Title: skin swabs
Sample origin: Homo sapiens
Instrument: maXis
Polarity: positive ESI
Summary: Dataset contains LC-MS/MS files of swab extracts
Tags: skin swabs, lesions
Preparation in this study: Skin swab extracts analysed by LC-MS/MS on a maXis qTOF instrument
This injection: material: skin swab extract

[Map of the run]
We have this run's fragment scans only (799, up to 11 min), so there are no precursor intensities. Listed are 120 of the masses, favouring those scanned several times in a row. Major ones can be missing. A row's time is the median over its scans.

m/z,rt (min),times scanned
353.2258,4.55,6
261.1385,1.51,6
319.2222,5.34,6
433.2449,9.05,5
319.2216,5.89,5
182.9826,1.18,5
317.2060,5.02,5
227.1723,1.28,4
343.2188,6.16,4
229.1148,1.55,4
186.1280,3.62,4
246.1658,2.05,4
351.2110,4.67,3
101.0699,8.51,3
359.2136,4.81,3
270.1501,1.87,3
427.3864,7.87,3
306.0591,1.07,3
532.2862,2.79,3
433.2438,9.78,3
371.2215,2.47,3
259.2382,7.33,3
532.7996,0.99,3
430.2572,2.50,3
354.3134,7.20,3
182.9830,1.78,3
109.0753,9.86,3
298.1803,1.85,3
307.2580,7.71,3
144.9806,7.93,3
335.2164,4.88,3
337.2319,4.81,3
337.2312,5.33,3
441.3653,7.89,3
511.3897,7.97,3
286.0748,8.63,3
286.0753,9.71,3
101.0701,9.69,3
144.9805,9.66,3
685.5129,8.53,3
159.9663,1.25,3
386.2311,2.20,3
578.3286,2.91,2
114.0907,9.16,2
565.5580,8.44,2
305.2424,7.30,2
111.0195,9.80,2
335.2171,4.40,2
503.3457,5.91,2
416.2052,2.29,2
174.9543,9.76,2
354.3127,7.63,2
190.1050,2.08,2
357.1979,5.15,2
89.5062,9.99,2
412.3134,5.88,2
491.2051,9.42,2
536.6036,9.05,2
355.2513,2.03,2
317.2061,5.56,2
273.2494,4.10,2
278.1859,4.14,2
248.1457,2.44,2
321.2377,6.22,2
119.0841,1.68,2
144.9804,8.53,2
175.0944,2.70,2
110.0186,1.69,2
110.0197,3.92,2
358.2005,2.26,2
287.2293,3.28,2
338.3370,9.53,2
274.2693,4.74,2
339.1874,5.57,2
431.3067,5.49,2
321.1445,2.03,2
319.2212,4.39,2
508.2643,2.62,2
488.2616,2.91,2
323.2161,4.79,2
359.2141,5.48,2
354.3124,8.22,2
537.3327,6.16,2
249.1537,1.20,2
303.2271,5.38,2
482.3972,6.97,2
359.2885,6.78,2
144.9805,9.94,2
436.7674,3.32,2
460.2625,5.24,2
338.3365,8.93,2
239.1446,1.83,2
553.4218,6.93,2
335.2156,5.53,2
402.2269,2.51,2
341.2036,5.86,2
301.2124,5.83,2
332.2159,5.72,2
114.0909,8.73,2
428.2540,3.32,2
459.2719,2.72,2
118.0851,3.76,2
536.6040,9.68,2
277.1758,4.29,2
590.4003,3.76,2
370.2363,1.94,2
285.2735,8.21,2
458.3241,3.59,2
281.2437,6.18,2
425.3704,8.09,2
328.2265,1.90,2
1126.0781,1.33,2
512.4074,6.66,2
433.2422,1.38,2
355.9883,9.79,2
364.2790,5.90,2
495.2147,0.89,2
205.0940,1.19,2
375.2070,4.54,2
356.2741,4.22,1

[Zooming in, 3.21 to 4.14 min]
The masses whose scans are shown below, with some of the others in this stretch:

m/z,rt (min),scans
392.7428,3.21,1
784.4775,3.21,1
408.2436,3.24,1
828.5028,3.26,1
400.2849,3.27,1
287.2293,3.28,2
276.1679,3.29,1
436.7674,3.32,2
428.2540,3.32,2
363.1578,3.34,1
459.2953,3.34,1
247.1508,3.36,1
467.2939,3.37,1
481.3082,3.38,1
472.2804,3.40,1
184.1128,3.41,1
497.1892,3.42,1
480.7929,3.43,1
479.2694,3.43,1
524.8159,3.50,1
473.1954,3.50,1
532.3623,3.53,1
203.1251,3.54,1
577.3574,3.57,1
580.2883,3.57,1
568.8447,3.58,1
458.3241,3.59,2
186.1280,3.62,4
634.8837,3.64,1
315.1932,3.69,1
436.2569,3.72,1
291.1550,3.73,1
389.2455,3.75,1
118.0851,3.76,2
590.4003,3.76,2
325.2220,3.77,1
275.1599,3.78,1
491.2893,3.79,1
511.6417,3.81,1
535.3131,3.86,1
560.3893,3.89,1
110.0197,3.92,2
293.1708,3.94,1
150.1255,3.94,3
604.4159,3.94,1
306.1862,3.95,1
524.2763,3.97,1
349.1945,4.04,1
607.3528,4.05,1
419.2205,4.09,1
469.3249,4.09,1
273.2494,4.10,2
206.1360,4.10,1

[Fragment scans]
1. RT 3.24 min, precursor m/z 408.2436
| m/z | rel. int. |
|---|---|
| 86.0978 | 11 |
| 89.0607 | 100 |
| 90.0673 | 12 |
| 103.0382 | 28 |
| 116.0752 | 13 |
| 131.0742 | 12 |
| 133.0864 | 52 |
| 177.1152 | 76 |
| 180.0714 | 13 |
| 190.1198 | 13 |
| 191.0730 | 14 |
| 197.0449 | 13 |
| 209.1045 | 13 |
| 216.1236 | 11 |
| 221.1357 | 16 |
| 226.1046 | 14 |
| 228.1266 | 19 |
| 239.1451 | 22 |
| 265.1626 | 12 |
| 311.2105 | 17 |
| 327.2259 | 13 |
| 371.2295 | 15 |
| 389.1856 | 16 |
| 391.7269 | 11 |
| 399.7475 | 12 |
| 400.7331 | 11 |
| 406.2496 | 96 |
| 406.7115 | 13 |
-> Low-mass fragments fit 103.0382 C4H7O3+, 89.0607 C4H9O2+, 86.0978 C5H12N+. Often a marker: 89.0607 (polyethylene glycol unit); isomers are possible.

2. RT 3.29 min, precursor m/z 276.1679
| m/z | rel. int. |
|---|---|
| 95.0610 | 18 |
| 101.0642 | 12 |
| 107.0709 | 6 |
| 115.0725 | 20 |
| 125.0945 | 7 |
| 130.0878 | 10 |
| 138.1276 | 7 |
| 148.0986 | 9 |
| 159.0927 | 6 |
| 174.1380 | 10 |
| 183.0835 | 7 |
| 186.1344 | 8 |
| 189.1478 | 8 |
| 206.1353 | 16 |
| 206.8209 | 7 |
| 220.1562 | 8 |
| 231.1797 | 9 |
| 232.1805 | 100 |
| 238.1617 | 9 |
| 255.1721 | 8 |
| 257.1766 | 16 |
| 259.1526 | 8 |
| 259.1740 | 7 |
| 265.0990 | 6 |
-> Low-mass fragments fit 130.0878 C6H12NO2+, 95.0610 C5H7N2+.

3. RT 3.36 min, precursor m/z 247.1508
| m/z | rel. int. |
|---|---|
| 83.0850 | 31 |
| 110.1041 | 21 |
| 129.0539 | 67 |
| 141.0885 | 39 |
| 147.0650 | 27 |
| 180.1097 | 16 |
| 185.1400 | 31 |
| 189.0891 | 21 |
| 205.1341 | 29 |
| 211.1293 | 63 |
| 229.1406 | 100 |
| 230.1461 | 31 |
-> Precursor loses H2O to 229.1406, 2 H2O to 211.1293. Low-mass fragments fit 83.0850 C6H11+.

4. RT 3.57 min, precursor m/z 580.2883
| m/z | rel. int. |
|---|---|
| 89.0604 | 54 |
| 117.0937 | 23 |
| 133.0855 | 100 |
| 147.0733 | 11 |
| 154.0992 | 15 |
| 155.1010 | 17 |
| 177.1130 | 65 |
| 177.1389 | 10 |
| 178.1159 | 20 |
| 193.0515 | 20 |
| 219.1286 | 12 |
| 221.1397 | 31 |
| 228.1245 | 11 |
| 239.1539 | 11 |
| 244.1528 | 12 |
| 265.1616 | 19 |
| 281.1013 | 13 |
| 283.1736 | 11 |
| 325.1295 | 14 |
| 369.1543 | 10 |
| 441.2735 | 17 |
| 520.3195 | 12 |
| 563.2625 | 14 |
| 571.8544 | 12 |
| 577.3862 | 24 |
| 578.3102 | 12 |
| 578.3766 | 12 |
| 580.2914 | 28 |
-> Precursor loses NH3 to 563.2625. C26H46NO13+; most likely C26H42O13 as [M+NH4]+. No structure assigned. A better scan would help confirm this.
Candidates for C26H42O13 [M+NH4]+, with the chance of each: O=C(O)c1ccccc1C(=O)OCCOCCOCCOCCOCCOCCOCCOCCOCCO (in silico) 0.07; O=C(OCCOCCOCCOCCO)c1ccccc1C(=O)OCCOCCOCCOCCOCCO (in silico) 0.03; other 0.90

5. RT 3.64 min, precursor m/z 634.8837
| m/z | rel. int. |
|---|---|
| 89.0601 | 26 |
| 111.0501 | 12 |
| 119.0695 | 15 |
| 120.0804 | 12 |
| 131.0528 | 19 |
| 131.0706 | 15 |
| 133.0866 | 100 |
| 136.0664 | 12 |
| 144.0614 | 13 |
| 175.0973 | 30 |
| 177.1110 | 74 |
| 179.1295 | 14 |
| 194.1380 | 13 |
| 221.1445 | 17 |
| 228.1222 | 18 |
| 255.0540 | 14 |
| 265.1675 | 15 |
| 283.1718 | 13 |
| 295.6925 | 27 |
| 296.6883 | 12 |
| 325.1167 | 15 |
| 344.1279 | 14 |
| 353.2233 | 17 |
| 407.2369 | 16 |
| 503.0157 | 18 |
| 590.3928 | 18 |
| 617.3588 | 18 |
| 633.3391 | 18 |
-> Low-mass fragments fit 119.0695 C5H11O3+, 89.0601 C4H9O2+. Often a marker: 89.0601 (polyethylene glycol unit); isomers are possible.

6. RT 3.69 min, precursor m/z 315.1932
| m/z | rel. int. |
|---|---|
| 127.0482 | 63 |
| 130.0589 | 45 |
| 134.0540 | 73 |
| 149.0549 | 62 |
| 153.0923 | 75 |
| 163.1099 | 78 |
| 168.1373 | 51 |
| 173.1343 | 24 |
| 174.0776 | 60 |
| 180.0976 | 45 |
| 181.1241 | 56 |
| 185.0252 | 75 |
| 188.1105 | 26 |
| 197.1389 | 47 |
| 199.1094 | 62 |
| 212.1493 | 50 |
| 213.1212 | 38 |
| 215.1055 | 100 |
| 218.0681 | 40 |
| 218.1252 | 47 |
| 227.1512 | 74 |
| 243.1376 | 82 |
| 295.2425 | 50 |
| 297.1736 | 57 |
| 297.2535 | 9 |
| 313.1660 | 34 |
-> Ion formula probably C20H27O3+. A better scan would help confirm this. Much of the strong signal is not assigned to this ion.

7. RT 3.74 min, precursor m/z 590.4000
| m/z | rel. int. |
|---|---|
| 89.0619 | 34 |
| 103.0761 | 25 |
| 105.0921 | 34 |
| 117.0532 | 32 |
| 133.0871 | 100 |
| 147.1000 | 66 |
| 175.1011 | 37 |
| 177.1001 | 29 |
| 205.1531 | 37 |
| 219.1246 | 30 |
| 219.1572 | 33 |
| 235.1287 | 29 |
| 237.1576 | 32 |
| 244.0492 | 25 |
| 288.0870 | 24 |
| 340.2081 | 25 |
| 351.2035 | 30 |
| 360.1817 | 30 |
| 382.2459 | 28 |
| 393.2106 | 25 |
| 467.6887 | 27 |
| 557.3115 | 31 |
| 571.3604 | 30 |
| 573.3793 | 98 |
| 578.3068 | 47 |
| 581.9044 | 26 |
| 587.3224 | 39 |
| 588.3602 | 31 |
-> Low-mass fragments fit 117.0532 C5H9O3+, 105.0921 C5H13O2+.

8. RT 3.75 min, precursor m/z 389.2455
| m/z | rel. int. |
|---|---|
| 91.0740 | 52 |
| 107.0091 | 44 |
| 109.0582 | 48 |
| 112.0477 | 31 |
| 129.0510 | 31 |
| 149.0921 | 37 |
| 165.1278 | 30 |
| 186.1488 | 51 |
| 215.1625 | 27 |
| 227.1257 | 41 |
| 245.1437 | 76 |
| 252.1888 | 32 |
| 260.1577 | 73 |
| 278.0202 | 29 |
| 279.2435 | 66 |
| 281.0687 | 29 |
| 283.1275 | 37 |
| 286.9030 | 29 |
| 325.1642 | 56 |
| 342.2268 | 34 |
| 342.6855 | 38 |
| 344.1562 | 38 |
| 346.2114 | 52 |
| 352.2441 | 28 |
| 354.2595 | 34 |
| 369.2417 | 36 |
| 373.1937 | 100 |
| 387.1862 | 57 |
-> Precursor loses HF to 369.2417. Low-mass fragments fit 91.0740 C4H11O2+.

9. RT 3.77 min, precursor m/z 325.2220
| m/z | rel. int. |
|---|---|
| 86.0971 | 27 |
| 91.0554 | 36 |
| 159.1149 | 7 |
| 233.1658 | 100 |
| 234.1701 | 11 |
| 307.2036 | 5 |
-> Low-mass fragments fit 86.0971 C5H12N+. Often a marker: 86.0971 (leucine or isoleucine immonium); isomers are possible. Tentative formulas, best first: C16H29N4O3+, score 0.15.

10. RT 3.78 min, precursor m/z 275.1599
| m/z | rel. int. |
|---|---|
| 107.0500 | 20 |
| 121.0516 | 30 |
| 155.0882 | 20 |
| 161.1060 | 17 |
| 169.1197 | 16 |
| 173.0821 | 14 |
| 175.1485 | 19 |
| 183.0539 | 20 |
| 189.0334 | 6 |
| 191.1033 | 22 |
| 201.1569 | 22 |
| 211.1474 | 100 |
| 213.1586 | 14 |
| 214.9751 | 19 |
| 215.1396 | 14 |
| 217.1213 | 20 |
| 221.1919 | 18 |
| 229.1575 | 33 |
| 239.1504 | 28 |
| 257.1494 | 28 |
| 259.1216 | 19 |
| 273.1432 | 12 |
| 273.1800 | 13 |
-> Precursor loses H2O to 257.1494, C2H4O2 to 215.1396.

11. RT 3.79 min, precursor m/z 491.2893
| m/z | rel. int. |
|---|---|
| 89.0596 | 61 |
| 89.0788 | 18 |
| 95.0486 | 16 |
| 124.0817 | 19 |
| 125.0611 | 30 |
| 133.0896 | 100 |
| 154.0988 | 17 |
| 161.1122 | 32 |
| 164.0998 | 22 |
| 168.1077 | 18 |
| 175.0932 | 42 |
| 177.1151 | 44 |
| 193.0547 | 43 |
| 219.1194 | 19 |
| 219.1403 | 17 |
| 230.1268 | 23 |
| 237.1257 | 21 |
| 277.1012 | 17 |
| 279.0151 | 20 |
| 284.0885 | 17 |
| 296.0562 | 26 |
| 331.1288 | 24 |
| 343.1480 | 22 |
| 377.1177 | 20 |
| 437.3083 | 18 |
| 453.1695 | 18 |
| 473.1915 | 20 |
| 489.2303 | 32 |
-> Ion formula probably C24H43O10+. A better scan would help confirm this. Much of the strong signal is not assigned to this ion.

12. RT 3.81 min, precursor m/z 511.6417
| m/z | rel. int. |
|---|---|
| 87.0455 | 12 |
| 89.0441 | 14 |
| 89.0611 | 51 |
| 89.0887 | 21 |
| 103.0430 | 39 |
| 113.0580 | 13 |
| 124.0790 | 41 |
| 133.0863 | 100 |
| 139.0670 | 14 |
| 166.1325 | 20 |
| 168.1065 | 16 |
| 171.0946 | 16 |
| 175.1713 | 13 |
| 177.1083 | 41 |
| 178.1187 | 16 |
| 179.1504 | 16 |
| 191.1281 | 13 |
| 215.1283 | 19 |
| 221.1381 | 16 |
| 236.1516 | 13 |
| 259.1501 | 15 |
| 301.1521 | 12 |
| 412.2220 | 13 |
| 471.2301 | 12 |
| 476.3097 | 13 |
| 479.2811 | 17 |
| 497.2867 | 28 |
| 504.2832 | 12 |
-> Low-mass fragments fit 89.0611 C4H9O2+, 87.0455 C4H7O2+. Often a marker: 89.0611 (polyethylene glycol unit); isomers are possible.

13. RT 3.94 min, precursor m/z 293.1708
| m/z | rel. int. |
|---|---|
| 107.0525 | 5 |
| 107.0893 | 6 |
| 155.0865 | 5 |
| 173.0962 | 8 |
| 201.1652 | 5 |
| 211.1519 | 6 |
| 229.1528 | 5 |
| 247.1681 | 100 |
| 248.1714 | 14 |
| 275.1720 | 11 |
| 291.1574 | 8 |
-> C17H25O4+; most likely C17H24O4 as [M+H]+. No structure assigned. A better scan would help confirm this.

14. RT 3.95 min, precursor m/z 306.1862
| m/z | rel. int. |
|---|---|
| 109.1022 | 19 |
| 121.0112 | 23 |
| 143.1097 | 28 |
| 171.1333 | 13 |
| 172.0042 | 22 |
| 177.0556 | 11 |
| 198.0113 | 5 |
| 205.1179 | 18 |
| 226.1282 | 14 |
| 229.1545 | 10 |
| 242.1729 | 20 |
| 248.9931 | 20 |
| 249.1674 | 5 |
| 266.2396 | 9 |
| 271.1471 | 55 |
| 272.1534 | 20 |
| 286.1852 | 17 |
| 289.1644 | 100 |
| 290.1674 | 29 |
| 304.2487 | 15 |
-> Precursor loses H2O + NH3 to 271.1471. Low-mass fragments fit 109.1022 C8H13+.

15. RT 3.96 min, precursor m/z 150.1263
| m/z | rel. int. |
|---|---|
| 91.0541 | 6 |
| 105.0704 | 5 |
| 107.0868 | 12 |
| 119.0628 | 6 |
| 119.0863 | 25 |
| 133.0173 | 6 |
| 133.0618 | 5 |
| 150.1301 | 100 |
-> Tentative formulas, best first: C10H16N+, score 0.52. If right, neutral C10H15N, [M+H]+.

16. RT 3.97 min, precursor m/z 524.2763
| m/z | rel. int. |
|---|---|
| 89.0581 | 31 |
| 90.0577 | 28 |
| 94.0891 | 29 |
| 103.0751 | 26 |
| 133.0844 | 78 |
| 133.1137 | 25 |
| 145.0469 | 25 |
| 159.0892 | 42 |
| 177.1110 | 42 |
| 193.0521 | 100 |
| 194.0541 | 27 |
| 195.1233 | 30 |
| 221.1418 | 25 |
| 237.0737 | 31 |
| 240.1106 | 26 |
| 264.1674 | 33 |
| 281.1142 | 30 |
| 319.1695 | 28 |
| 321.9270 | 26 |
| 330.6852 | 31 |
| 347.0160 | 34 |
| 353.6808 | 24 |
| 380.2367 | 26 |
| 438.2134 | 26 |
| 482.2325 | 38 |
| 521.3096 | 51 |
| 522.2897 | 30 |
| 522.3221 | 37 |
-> Precursor loses C3H6 to 482.2325. Low-mass fragments fit 89.0581 C4H9O2+. Often a marker: 89.0581 (polyethylene glycol unit); isomers are possible.

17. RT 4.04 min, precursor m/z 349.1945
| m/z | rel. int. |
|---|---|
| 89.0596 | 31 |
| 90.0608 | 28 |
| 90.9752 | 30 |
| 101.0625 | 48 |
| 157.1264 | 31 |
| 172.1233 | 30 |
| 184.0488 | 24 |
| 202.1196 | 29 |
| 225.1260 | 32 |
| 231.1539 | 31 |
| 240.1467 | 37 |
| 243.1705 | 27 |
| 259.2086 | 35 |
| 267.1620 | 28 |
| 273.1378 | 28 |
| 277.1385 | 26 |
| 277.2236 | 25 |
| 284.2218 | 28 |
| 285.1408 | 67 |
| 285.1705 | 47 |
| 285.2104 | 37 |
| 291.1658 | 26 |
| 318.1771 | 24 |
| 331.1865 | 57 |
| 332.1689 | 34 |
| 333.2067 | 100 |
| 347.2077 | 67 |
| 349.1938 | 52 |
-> Precursor loses NH3 to 332.1689, H2O to 331.1865. Low-mass fragments fit 89.0596 C4H9O2+. Often a marker: 89.0596 (polyethylene glycol unit); isomers are possible.

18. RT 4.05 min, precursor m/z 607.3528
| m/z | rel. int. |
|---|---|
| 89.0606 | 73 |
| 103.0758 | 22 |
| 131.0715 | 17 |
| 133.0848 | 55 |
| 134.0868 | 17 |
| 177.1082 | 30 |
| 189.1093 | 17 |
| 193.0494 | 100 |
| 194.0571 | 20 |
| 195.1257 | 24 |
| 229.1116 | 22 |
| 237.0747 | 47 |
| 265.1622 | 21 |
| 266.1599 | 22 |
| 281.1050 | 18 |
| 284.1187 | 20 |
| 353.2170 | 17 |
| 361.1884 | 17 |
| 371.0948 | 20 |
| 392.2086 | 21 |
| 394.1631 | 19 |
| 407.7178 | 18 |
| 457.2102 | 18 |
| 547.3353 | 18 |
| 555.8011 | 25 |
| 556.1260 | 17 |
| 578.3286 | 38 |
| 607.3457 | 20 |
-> Precursor loses C2H4O2 to 547.3353. Low-mass fragments fit 89.0606 C4H9O2+. Often a marker: 89.0606 (polyethylene glycol unit); isomers are possible.

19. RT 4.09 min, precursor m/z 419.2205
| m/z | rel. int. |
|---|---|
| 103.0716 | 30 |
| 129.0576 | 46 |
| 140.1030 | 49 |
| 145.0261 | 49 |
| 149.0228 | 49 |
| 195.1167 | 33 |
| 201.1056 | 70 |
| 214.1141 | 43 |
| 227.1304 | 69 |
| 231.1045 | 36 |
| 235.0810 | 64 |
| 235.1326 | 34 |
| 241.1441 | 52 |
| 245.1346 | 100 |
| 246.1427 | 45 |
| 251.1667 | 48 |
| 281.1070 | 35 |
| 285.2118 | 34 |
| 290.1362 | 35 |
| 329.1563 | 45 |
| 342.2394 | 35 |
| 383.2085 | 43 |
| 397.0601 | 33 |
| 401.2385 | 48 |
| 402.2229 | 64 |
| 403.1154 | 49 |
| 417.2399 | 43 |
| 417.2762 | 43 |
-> Unassigned.

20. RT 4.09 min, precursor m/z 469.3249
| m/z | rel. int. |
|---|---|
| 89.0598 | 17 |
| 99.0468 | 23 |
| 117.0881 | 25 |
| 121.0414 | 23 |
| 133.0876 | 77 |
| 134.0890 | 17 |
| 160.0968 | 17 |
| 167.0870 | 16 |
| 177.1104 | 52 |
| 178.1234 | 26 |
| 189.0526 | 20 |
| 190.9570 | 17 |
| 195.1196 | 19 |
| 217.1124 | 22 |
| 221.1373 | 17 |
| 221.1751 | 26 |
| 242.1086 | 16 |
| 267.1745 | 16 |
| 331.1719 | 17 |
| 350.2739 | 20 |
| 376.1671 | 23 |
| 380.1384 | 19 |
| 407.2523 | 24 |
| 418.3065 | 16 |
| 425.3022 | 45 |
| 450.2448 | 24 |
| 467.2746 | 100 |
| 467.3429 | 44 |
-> Low-mass fragments fit 89.0598 C4H9O2+. Often a marker: 89.0598 (polyethylene glycol unit); isomers are possible.

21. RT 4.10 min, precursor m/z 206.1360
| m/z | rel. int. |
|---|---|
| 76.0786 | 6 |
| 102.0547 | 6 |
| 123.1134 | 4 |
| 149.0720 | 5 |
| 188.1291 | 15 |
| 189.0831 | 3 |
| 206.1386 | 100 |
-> Tentatively Dexpanthenol, CC(C)(CO)C(O)C(=O)NCCCO (C9H19NO4, [M+H]+). A better scan would help confirm this.
Candidates for C9H19NO4 [M+H]+, with the chance of each: Dexpanthenol, CC(C)(CO)C(O)C(=O)NCCCO 0.56; other 0.44

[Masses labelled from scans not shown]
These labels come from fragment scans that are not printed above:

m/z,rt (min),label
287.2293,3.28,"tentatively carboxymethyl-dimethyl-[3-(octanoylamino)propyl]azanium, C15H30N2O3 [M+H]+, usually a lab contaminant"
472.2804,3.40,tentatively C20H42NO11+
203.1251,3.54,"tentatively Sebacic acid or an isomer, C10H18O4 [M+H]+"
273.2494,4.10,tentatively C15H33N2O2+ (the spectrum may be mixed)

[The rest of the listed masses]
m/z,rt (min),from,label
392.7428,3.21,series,"likely an ethoxylated polymer, in a series with steps of C2H4O"
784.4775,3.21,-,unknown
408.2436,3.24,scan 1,unknown
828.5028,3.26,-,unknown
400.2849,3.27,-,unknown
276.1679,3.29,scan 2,unknown
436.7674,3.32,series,"likely an ethoxylated polymer, in a series with steps of C2H4O"
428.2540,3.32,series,"likely an ethoxylated polymer, in a series with steps of C2H4O"
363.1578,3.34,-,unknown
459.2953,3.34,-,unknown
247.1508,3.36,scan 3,unknown
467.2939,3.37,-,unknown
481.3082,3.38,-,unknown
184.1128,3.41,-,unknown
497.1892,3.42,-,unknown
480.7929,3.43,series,"likely an ethoxylated polymer, in a series with steps of C2H4O"
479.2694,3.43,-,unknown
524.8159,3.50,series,"likely an ethoxylated polymer, in a series with steps of C2H4O"
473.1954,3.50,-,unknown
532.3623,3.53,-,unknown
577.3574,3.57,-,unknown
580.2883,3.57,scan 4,probably C26H42O13 [M+NH4]+
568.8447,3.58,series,"likely an ethoxylated polymer, in a series with steps of C2H4O"
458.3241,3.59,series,"likely an ethoxylated polymer, in a series with steps of C2H4O"
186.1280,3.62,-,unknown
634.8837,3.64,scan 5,unknown
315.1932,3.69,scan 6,tentatively C20H27O3+ (the spectrum may be mixed)
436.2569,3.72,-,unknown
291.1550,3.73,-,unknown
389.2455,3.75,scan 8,unknown
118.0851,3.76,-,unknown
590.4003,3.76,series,"likely an ethoxylated polymer, in a series with steps of C2H4O"
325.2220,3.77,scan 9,unknown
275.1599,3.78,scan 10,unknown
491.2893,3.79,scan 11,tentatively C24H43O10+ (the spectrum may be mixed)
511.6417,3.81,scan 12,unknown
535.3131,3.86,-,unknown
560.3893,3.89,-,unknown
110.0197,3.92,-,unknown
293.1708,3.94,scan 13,probably C17H24O4 [M+H]+
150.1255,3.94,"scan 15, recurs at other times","unknown (perhaps background, or a peak's tail)"
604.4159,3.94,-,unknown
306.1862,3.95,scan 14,unknown
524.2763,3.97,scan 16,unknown
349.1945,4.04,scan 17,unknown
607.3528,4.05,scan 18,unknown
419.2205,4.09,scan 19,unknown
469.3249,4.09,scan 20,unknown
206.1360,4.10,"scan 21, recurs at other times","tentatively Dexpanthenol, C9H19NO4 [M+H]+ (perhaps background, or a peak's tail)"